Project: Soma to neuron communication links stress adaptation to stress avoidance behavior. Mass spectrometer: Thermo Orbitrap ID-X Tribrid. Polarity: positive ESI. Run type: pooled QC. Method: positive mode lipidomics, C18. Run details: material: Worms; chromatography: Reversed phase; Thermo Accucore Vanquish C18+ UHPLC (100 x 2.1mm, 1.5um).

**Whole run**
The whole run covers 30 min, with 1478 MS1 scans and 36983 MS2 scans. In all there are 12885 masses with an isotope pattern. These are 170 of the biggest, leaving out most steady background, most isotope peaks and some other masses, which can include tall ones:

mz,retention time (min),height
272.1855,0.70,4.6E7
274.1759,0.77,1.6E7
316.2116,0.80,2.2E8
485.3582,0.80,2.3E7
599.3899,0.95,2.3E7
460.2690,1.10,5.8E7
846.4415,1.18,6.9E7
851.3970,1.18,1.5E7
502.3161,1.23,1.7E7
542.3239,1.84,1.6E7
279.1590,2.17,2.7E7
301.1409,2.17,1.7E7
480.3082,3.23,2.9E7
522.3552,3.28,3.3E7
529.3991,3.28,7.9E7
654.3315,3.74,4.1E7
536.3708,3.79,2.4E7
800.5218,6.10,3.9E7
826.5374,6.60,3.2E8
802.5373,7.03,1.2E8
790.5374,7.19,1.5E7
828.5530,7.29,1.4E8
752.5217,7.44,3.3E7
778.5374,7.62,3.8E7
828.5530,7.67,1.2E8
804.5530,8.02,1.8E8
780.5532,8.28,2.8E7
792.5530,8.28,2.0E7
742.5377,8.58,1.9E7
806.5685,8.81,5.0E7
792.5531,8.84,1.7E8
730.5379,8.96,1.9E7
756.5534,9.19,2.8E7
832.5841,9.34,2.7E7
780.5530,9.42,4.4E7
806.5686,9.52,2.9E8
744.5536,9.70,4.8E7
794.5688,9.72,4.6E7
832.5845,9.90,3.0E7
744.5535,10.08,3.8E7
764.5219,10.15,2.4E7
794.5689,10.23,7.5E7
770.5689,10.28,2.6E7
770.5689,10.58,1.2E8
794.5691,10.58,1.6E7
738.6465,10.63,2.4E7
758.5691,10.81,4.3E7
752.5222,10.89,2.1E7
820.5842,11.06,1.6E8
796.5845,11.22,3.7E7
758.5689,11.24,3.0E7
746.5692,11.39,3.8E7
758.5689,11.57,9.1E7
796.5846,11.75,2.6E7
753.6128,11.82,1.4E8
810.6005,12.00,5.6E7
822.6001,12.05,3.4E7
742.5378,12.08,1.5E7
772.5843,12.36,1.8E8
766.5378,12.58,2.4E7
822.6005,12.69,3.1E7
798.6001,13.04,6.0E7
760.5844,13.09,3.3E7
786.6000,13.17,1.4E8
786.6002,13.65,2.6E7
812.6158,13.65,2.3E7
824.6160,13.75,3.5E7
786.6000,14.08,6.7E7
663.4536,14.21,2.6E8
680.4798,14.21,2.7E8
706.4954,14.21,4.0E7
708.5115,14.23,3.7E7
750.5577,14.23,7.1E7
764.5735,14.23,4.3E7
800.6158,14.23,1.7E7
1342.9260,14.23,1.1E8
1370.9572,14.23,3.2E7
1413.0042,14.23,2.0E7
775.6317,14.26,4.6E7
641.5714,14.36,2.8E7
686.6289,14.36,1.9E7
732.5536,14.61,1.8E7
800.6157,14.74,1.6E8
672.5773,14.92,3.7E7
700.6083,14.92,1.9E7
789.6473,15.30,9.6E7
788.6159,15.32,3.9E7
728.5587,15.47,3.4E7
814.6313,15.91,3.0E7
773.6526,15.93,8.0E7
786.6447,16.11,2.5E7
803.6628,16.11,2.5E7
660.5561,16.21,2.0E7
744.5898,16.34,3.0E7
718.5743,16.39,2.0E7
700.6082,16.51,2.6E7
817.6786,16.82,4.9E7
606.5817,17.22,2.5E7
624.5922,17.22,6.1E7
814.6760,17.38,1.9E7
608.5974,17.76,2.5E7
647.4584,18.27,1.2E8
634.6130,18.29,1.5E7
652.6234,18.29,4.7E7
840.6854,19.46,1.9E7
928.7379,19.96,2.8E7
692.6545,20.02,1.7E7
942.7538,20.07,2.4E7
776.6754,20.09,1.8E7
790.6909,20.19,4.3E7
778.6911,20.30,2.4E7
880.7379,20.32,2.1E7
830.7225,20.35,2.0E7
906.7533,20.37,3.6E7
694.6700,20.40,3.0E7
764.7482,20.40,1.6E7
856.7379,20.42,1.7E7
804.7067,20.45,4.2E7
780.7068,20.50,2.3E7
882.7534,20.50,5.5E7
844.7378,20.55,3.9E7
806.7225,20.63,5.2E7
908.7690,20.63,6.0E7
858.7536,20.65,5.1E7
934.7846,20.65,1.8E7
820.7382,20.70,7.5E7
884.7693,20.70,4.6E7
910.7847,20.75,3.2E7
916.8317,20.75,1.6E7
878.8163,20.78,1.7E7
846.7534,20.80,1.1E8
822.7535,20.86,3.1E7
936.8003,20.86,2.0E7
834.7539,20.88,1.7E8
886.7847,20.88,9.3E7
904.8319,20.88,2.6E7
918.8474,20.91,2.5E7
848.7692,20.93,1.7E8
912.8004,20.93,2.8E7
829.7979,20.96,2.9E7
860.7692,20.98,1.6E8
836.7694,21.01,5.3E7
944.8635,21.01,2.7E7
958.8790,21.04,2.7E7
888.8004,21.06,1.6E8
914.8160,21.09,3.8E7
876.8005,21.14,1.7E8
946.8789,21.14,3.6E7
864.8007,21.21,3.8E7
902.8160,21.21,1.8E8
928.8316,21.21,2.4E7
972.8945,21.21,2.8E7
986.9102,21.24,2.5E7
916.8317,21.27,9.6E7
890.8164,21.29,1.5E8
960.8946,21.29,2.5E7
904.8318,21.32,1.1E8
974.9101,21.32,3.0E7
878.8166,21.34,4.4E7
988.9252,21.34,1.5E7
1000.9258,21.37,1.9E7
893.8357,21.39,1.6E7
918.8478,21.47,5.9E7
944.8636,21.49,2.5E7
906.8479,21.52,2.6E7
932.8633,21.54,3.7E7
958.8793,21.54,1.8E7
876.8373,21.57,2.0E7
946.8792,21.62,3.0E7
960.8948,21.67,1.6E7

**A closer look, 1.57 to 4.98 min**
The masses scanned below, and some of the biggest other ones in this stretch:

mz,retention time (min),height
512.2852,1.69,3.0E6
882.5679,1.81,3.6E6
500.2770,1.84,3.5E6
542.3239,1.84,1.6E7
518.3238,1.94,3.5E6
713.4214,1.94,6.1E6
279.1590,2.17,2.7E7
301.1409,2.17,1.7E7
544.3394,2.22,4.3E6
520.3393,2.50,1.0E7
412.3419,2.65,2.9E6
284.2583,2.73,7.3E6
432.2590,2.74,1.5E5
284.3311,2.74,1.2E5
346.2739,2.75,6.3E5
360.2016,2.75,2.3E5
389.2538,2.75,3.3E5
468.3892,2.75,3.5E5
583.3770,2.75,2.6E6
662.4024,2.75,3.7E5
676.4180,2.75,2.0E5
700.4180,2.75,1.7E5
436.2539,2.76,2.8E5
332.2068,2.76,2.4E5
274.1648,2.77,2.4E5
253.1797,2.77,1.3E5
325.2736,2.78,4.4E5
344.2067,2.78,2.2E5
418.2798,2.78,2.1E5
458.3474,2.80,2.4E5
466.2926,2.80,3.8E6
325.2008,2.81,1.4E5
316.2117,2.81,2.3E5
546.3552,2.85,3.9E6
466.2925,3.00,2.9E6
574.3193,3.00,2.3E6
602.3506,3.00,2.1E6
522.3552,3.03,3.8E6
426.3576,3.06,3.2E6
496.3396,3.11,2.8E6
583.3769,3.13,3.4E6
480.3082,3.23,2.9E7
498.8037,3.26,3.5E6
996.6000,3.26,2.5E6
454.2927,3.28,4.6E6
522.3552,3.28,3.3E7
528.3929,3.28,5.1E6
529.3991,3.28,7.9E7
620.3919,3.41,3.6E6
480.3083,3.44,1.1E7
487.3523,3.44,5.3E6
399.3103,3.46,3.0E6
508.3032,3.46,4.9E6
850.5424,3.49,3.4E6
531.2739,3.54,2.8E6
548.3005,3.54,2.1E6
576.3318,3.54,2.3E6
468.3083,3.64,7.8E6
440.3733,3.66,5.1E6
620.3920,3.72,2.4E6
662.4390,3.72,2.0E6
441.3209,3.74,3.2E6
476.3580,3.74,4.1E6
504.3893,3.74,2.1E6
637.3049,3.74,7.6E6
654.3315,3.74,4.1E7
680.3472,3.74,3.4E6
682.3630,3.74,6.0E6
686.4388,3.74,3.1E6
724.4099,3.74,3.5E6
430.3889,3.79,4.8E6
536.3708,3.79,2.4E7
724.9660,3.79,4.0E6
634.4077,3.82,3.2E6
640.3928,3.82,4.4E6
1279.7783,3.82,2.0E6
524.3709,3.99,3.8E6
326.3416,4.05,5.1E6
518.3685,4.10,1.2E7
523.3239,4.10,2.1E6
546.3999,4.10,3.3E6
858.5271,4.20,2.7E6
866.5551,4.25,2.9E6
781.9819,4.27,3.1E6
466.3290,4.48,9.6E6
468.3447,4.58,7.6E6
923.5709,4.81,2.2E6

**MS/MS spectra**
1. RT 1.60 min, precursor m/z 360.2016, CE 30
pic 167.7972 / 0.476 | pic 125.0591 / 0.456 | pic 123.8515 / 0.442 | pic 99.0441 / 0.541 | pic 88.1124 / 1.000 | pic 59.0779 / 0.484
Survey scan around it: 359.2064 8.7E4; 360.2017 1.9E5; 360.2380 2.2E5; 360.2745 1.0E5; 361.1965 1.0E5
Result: Tentative composition C17H30NO7+. This scan alone may not settle the call. Estimated probability 0.74. The spectrum may be mixed.
Peaks:
m/z 88.1124 C5H14N+
m/z 99.0441 C5H7O2+
m/z 125.0591 C7H9O2+

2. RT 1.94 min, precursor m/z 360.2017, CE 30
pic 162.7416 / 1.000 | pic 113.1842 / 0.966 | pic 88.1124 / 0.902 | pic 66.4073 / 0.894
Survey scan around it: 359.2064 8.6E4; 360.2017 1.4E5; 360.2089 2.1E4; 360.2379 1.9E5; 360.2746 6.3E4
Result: Tentative composition C17H30NO7+. Another ion of the same compound would help confirm this. Some main peaks are unassigned, so the spectrum may be mixed. The spectrum may be mixed.

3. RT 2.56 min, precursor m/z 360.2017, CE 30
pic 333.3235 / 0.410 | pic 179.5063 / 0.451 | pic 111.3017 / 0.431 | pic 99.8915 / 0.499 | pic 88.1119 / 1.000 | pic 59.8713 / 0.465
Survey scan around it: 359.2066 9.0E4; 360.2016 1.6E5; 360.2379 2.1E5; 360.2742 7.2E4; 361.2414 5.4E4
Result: Tentative composition C17H30NO7+. This scan alone may not settle the call. Some main peaks are unassigned, so the spectrum may be mixed. The spectrum may be mixed.

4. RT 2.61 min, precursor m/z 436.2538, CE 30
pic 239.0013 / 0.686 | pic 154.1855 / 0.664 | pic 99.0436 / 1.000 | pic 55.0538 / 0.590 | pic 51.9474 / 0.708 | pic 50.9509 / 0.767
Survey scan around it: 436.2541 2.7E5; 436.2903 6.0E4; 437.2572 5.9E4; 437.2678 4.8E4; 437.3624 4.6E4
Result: Tentative composition C20H38NO9+. Another ion of the same compound would help confirm this. Some main peaks are unassigned, so the spectrum may be mixed.

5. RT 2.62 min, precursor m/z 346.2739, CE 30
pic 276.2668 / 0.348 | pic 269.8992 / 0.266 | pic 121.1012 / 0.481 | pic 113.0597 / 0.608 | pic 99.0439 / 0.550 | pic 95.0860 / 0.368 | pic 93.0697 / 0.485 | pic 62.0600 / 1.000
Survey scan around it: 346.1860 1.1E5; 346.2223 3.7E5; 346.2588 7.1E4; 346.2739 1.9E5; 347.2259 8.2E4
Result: Probably NAE 20:5, C22H35NO2, as [M+H]+. Estimated probability 0.75. The spectrum may be mixed.
Peaks:
m/z 62.0600 C2H8NO+
m/z 93.0697 C7H9+
m/z 95.0860 C7H11+
m/z 99.0439 C5H7O2+
m/z 113.0597 C6H9O2+
m/z 121.1012 C9H13+

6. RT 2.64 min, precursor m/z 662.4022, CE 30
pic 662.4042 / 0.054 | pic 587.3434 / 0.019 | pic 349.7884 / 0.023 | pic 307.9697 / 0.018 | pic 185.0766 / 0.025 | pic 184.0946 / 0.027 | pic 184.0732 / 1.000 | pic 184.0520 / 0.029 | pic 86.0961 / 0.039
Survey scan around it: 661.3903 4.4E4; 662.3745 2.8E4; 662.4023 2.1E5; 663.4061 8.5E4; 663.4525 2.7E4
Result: C33H61NO10P+; most likely C33H60NO10P as [M+H]+. No structure assigned. Estimated probability 0.90.
Peaks:
m/z 184.0732 C5H15NO4P+
m/z 662.4042 C33H61NO10P+ precursor

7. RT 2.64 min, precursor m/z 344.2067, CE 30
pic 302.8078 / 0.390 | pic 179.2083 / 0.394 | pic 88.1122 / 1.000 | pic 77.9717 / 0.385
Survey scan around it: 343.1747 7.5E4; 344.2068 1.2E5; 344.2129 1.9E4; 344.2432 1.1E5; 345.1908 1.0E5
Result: Tentative composition C17H30NO6+. Another ion of the same compound would help confirm this. Some main peaks are unassigned, so the spectrum may be mixed. The spectrum may be mixed.

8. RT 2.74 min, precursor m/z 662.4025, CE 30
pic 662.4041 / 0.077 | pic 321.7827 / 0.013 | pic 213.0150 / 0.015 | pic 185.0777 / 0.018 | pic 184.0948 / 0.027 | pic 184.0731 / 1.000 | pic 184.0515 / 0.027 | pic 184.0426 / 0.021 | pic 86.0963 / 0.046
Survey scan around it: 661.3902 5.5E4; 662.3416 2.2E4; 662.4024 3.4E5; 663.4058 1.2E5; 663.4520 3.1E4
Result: C33H61NO10P+; most likely C33H60NO10P as [M+H]+. No structure assigned. Estimated probability 0.90. Class: Glycerophospholipids.
Peaks:
m/z 86.0963 C5H12N+
m/z 184.0731 C5H15NO4P+
m/z 662.4041 C33H61NO10P+ precursor

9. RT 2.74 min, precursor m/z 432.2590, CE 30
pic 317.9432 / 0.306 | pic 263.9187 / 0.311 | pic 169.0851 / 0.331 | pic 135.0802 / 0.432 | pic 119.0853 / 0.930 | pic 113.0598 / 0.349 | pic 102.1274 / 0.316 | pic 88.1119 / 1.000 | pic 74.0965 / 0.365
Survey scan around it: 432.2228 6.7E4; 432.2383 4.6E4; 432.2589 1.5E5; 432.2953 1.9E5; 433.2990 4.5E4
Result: Tentative composition C21H38NO8+. The call may need more than this one scan. Estimated probability 0.50. The spectrum may be mixed.
Peaks:
m/z 113.0598 C6H9O2+
m/z 119.0853 C9H11+
m/z 135.0802 C9H11O+
m/z 169.0851 C9H13O3+

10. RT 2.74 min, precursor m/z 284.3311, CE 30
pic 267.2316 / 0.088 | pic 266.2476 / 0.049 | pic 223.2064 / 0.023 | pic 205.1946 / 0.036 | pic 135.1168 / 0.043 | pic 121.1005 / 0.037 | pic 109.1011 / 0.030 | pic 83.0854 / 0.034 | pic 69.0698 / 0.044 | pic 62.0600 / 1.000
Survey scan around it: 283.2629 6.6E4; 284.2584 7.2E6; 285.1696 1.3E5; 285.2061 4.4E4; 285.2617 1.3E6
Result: Tentative composition C19H42N+. The call may need more than this one scan. Some main peaks are unassigned, so the spectrum may be mixed. The spectrum may be mixed.

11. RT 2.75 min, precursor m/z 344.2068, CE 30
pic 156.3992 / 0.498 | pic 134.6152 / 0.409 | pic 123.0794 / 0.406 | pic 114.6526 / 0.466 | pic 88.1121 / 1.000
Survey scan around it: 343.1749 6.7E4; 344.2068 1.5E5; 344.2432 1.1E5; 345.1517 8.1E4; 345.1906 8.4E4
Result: Tentative composition C17H30NO6+. Estimated probability 0.66. The spectrum may be mixed.
Peaks:
m/z 88.1121 C5H14N+
m/z 123.0794 C8H11O+

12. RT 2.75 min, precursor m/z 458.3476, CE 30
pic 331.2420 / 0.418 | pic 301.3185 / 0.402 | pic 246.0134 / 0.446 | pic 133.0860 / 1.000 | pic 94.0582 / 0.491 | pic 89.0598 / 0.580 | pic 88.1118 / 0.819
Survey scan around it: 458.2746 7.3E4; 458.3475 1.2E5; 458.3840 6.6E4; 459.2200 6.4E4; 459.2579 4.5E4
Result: Tentative composition C25H48NO6+. Estimated probability 0.52. The spectrum may be mixed.

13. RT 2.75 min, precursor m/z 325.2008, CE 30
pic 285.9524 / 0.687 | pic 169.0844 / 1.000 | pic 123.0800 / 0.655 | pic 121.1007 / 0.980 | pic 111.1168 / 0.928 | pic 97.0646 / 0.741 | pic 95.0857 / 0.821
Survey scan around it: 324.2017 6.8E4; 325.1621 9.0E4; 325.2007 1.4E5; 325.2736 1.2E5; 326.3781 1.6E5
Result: Tentative composition C18H29O5+. Estimated probability 0.65. The spectrum may be mixed.
Peaks:
m/z 95.0857 C7H11+
m/z 97.0646 C6H9O+
m/z 111.1168 C8H15+
m/z 121.1007 C9H13+
m/z 123.0800 C8H11O+

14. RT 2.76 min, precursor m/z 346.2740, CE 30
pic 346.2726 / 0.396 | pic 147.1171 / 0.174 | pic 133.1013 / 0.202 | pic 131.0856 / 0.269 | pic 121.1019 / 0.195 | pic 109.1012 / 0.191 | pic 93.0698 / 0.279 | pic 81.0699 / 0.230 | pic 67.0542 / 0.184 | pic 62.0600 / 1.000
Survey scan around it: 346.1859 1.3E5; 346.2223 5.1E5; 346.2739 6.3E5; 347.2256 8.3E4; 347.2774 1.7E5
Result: Probably NAE 20:5, C22H35NO2, as [M+H]+. Estimated probability 0.82. The spectrum may be mixed.
Peaks:
m/z 62.0600 C2H8NO+
m/z 67.0542 C5H7+
m/z 81.0699 C6H9+
m/z 93.0698 C7H9+
m/z 109.1012 C8H13+
m/z 121.1019 C9H13+
m/z 131.0856 C10H11+
m/z 133.1013 C10H13+
m/z 147.1171 C11H15+ loss of C11H21NO2
m/z 346.2726 C22H36NO2+ precursor

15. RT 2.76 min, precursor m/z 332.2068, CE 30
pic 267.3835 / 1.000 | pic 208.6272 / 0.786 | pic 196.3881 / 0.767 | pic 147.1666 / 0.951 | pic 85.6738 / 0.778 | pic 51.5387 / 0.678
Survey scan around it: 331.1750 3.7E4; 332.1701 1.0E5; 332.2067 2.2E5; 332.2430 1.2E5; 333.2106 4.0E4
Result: Tentative composition C16H30NO6+. This scan alone may not settle the call. Some main peaks are unassigned, so the spectrum may be mixed. The spectrum may be mixed.

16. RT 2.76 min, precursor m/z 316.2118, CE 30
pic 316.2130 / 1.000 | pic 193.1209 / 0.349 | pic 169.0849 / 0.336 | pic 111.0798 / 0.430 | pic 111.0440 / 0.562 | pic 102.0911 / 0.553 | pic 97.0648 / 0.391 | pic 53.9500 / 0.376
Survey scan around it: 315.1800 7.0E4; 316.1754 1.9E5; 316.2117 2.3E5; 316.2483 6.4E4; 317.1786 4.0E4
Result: The ion is C16H30NO5+. This scan alone may not settle the call. Estimated probability 0.95. The spectrum may be mixed.
Peaks:
m/z 97.0648 C6H9O+
m/z 102.0911 C5H12NO+
m/z 111.0440 C6H7O2+
m/z 111.0798 C7H11O+
m/z 169.0849 C9H13O3+ loss of C7H17NO2
m/z 316.2130 C16H30NO5+ precursor

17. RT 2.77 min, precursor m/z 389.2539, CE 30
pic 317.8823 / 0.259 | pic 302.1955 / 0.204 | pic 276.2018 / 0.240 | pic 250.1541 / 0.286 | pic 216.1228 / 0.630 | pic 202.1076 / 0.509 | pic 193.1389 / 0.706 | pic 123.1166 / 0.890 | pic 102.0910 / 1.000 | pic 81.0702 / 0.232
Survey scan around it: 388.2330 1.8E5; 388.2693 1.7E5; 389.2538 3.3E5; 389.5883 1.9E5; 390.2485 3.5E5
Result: Low-mass fragments fit 123.1166 C9H15+, 102.0910 C5H12NO+. The spectrum may be mixed.

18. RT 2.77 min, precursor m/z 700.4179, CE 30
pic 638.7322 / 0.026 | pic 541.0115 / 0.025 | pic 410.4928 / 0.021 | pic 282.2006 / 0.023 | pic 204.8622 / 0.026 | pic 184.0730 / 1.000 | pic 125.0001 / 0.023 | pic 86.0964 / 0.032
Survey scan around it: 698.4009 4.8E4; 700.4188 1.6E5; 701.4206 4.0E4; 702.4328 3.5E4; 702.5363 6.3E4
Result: Ranked ion formulas (unconfirmed): C38H63KNO8+, score 0.09.

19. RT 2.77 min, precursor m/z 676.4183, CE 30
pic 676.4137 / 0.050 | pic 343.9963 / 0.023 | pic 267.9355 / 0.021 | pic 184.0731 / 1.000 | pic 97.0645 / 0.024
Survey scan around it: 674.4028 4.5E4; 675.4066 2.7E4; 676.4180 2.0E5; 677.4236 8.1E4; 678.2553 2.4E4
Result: Tentative composition C34H63NO10P+. This scan alone may not settle the call. Estimated probability 0.71.
Peaks:
m/z 184.0731 C5H15NO4P+
m/z 676.4137 C34H63NO10P+ precursor

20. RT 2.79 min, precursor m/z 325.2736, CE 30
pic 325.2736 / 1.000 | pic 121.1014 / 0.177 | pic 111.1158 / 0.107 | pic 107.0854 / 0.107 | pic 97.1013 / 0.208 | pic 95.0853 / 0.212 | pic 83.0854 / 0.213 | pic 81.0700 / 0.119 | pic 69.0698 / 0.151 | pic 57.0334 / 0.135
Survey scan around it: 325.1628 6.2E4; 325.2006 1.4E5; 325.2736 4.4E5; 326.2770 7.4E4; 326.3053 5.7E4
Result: The ion is C20H37O3+. Estimated probability 0.98.
Peaks:
m/z 57.0334 C3H5O+
m/z 69.0698 C5H9+
m/z 81.0700 C6H9+
m/z 83.0854 C6H11+
m/z 95.0853 C7H11+
m/z 97.1013 C7H13+
m/z 107.0854 C8H11+
m/z 111.1158 C8H15+
m/z 121.1014 C9H13+
m/z 325.2736 C20H37O3+ precursor

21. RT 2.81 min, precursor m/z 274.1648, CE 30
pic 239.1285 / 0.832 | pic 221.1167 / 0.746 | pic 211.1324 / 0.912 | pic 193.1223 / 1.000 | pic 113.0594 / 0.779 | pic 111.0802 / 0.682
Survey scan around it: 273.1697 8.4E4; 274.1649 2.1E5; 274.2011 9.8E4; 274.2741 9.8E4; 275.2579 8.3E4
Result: C13H24NO5+; most likely C13H20O5 as [M+NH4]+. No structure assigned. Estimated probability 0.94.
Peaks:
m/z 111.0802 C7H11O+ loss of C6H13NO4
m/z 113.0594 C6H9O2+ loss of C7H15NO3
m/z 193.1223 C12H17O2+
m/z 211.1324 C12H19O3+ loss of CH5NO2
m/z 221.1167 C13H17O3+ loss of 2 H2O + NH3
Chance of each structure for C13H20O5 [M+NH4]+:
CC1CC(C)(C2OC(=O)C(C)C(O)C2C)OC1=O 19%
CC(=O)C1(C)CC2(O)CC(C)(C(C)=O)OC2(C)O1 8%
none of these 73%

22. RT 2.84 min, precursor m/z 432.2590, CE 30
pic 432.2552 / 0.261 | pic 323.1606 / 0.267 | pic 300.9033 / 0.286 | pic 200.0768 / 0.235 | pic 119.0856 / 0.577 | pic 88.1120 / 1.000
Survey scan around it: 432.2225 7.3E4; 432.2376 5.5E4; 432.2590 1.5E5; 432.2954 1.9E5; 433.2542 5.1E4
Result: Low-mass fragments fit 119.0856 C9H11+, 88.1120 C5H14N+. The spectrum may be mixed.

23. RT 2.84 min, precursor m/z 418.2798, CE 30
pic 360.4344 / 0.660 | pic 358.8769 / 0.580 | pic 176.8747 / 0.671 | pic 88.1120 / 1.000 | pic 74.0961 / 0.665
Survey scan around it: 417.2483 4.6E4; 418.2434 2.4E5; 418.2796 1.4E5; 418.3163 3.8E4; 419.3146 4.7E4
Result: Tentative composition C21H40NO7+. This scan alone may not settle the call. Some main peaks are unassigned, so the spectrum may be mixed. The spectrum may be mixed.

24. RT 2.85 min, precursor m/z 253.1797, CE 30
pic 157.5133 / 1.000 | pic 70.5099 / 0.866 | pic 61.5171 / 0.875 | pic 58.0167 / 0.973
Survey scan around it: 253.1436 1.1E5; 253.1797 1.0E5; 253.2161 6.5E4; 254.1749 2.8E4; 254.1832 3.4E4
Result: Tentative composition C15H25O3+. This scan alone may not settle the call. Some main peaks are unassigned, so the spectrum may be mixed. The spectrum may be mixed.

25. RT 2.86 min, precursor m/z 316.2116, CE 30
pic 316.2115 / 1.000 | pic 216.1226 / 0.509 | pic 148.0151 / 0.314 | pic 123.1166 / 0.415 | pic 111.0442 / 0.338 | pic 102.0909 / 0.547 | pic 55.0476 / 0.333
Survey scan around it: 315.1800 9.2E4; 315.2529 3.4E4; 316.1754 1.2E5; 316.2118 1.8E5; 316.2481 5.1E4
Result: Tentatively COC(=O)CCC(=O)OCCN1C(C)(C)CC(O)CC1(C)C (C16H29NO5, [M+H]+). Estimated probability 0.60.
Peaks:
m/z 102.0909 C5H12NO+
m/z 111.0442 C6H7O2+
m/z 123.1166 C9H15+ loss of C7H15NO5
m/z 216.1226 C10H18NO4+ loss of C6H12O
m/z 316.2115 C16H30NO5+ precursor
Chance of each structure for C16H29NO5 [M+H]+:
COC(=O)CCC(=O)OCCN1C(C)(C)CC(O)CC1(C)C 60%
none of these 40%

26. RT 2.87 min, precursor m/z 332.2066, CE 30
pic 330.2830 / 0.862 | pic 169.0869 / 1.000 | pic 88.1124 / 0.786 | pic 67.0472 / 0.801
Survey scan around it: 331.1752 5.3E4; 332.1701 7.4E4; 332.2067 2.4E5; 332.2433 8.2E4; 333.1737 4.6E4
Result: Tentative composition C16H30NO6+. This scan alone may not settle the call.

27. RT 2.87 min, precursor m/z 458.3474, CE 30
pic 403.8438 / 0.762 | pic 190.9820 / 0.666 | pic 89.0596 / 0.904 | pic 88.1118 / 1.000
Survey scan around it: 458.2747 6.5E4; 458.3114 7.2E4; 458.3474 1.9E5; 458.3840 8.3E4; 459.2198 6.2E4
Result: Tentative composition C25H48NO6+. Estimated probability 0.64. The spectrum may be mixed.
Peaks:
m/z 88.1118 C5H14N+

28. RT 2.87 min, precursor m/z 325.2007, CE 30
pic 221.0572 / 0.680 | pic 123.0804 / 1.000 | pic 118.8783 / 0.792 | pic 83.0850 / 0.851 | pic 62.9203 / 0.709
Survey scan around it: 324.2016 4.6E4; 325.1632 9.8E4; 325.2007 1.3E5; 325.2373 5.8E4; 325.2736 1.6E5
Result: The ion is C18H29O5+. This scan alone may not settle the call. The spectrum may be mixed.

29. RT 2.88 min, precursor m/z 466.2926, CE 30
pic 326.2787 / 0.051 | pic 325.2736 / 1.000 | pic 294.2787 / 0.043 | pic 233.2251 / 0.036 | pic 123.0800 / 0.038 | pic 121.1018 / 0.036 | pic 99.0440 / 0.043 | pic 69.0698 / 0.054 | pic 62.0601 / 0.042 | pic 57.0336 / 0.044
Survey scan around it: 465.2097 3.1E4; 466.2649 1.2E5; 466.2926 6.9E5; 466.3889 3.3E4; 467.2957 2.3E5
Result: lysophosphatidylethanolamine; LPE 17:1; C22H44NO7P; [M+H]+.
Peaks:
m/z 57.0336 C3H5O+
m/z 62.0601 C2H8NO+
m/z 69.0698 C5H9+
m/z 99.0440 C5H7O2+
m/z 294.2787 C19H36NO+ loss of C3H9O6P
m/z 325.2736 C20H37O3+ loss of C2H8NO4P

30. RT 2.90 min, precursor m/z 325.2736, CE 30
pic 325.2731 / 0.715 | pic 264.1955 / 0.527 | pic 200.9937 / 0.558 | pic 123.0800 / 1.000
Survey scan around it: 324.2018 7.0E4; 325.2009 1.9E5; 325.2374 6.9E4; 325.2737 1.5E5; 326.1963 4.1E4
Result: Appears at about the same time as scan 29, which has this ion among its fragments, so it may be a piece formed before the scan. From this scan alone: Tentative composition C20H37O3+. Possibly formed in the source. The spectrum may be mixed.

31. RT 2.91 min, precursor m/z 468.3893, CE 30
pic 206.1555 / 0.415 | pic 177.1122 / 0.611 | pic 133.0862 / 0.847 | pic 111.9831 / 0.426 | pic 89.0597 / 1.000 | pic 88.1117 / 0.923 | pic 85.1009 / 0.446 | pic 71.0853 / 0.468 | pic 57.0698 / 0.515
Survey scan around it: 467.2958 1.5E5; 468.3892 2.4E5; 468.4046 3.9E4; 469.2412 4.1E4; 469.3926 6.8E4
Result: Tentative composition C24H54NO7+. Estimated probability 0.74.
Peaks:
m/z 57.0698 C4H9+
m/z 71.0853 C5H11+
m/z 85.1009 C6H13+

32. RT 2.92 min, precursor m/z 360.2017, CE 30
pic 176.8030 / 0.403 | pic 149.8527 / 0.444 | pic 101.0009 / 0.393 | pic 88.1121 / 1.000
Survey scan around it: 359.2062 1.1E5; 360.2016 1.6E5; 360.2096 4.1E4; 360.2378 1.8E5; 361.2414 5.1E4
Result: Tentative composition C17H30NO7+. This scan alone may not settle the call. The spectrum may be mixed.

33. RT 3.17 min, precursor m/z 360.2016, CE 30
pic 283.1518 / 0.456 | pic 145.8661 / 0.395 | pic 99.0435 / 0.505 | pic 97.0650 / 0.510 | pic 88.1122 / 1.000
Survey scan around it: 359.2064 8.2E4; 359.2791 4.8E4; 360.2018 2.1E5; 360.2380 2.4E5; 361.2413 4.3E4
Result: The ion is C17H30NO7+. Another ion of the same compound would help confirm this. Estimated probability 0.94.
Peaks:
m/z 88.1122 C5H14N+
m/z 97.0650 C6H9O+
m/z 99.0435 C5H7O2+

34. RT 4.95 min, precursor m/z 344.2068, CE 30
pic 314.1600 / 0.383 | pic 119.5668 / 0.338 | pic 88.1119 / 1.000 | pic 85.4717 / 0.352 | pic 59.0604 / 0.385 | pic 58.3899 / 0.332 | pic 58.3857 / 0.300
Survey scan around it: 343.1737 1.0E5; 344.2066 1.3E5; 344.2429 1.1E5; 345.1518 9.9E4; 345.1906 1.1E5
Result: Tentative composition C17H30NO6+. Another ion of the same compound would help confirm this. Some main peaks are unassigned, so the spectrum may be mixed. The spectrum may be mixed.

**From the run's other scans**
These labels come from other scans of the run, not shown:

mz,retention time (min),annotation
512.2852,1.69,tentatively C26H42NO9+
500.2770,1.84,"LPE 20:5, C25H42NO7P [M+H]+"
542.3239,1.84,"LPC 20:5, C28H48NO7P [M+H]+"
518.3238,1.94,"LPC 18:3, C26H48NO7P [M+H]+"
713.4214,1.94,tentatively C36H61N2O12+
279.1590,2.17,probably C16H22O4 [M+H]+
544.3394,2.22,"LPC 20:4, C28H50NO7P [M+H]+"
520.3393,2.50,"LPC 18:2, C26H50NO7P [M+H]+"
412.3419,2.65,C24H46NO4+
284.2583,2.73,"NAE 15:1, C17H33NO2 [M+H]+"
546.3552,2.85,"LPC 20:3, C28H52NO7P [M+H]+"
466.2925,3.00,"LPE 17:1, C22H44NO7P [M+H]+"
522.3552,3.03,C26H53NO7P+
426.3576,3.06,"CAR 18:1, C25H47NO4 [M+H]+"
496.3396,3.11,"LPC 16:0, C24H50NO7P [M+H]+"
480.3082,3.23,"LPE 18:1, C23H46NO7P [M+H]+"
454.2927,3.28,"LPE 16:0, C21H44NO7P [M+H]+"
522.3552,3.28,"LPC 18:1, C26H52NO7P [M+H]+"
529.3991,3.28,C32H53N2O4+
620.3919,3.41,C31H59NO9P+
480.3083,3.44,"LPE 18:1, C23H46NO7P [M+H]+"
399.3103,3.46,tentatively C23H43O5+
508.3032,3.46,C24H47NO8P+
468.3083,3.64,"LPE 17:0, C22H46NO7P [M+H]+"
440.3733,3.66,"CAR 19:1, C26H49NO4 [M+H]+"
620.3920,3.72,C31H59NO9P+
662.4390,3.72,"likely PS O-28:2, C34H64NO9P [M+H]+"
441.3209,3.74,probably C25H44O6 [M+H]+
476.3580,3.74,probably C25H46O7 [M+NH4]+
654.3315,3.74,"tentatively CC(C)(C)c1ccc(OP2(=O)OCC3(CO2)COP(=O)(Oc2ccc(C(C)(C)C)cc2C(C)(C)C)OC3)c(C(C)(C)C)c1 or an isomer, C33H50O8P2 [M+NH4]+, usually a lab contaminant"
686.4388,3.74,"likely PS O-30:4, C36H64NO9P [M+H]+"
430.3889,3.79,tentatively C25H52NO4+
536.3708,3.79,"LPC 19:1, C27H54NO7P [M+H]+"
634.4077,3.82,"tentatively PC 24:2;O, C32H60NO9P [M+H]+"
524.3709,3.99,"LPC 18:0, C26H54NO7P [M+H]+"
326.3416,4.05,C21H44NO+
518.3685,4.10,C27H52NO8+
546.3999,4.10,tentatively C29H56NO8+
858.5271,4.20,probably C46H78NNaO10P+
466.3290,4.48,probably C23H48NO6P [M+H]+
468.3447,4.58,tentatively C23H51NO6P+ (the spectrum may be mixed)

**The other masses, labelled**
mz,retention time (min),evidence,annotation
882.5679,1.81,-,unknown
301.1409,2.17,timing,probably [M+Na]+ of the molecule that gives 279.1590 (C16H22O4)
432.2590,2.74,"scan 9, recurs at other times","tentatively C21H38NO8+ (the spectrum may be mixed) (perhaps background, or a peak's tail)"
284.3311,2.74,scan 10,tentatively C19H42N+ (the spectrum may be mixed)
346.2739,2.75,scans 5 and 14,"likely NAE 20:5, C22H35NO2 [M+H]+ (the spectrum may be mixed)"
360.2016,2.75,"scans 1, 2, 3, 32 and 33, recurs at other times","tentatively C17H30NO7+ (the spectrum may be mixed) (perhaps background, or a peak's tail)"
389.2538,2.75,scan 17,unknown
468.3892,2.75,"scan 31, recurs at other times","tentatively C24H54NO7+ (perhaps background, or a peak's tail)"
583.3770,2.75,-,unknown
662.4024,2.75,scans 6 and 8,probably C33H60NO10P [M+H]+
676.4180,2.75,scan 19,tentatively C34H63NO10P+
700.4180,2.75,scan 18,unknown
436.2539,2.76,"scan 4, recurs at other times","tentatively C20H38NO9+ (the spectrum may be mixed) (perhaps background, or a peak's tail)"
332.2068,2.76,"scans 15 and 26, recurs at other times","tentatively C16H30NO6+ (the spectrum may be mixed) (perhaps background, or a peak's tail)"
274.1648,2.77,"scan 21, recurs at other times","probably C13H20O5 [M+NH4]+ (perhaps background, or a peak's tail)"
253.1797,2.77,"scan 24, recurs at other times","tentatively C15H25O3+ (the spectrum may be mixed) (perhaps background, or a peak's tail)"
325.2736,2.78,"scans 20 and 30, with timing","C20H37O3+, probably an in-source fragment of the molecule that gives 466.2926 (LPE 17:1)"
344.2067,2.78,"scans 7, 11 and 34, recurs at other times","tentatively C17H30NO6+ (the spectrum may be mixed) (perhaps background, or a peak's tail)"
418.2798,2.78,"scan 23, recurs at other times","tentatively C21H40NO7+ (the spectrum may be mixed) (perhaps background, or a peak's tail)"
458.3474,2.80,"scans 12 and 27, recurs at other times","tentatively C25H48NO6+ (the spectrum may be mixed) (perhaps background, or a peak's tail)"
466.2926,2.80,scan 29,"LPE 17:1, C22H44NO7P [M+H]+"
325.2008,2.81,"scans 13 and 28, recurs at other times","tentatively C18H29O5+ (the spectrum may be mixed) (perhaps background, or a peak's tail)"
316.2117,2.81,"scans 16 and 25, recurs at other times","tentatively COC(=O)CCC(=O)OCCN1C(C)(C)CC(O)CC1(C)C, C16H29NO5 [M+H]+, usually a lab contaminant (perhaps background, or a peak's tail)"
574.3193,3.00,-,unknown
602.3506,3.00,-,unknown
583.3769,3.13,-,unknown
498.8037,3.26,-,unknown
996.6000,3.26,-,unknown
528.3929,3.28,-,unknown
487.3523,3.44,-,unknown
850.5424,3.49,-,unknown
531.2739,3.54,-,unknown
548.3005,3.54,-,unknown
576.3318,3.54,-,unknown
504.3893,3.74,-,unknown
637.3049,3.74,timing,"probably [M+H]+ of the molecule that gives 654.3315 (C33H50O8P2), usually a lab contaminant"
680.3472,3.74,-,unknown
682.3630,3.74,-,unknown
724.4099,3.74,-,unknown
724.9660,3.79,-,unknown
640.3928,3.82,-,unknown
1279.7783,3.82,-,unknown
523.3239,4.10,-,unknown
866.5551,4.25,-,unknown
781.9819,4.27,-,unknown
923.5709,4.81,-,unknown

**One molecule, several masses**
- At 2.17 min, 2 masses probably come from one molecule, C16H22O4: 279.1590 [M+H]+ and 301.1409 [M+Na]+.
- At 2.80 min, 2 masses probably come from one molecule, LPE 17:1 (C22H44NO7P): 466.2926 [M+H]+ and 325.2736 fragment.
- At 3.74 min, 2 masses probably come from one molecule, tentatively CC(C)(C)c1ccc(OP2(=O)OCC3(CO2)COP(=O)(Oc2ccc(C(C)(C)C)cc2C(C)(C)C)OC3)c(C(C)(C)C)c1 or an isomer (C33H50O8P2), usually a lab contaminant: 654.3315 [M+NH4]+ and 637.3049 [M+H]+.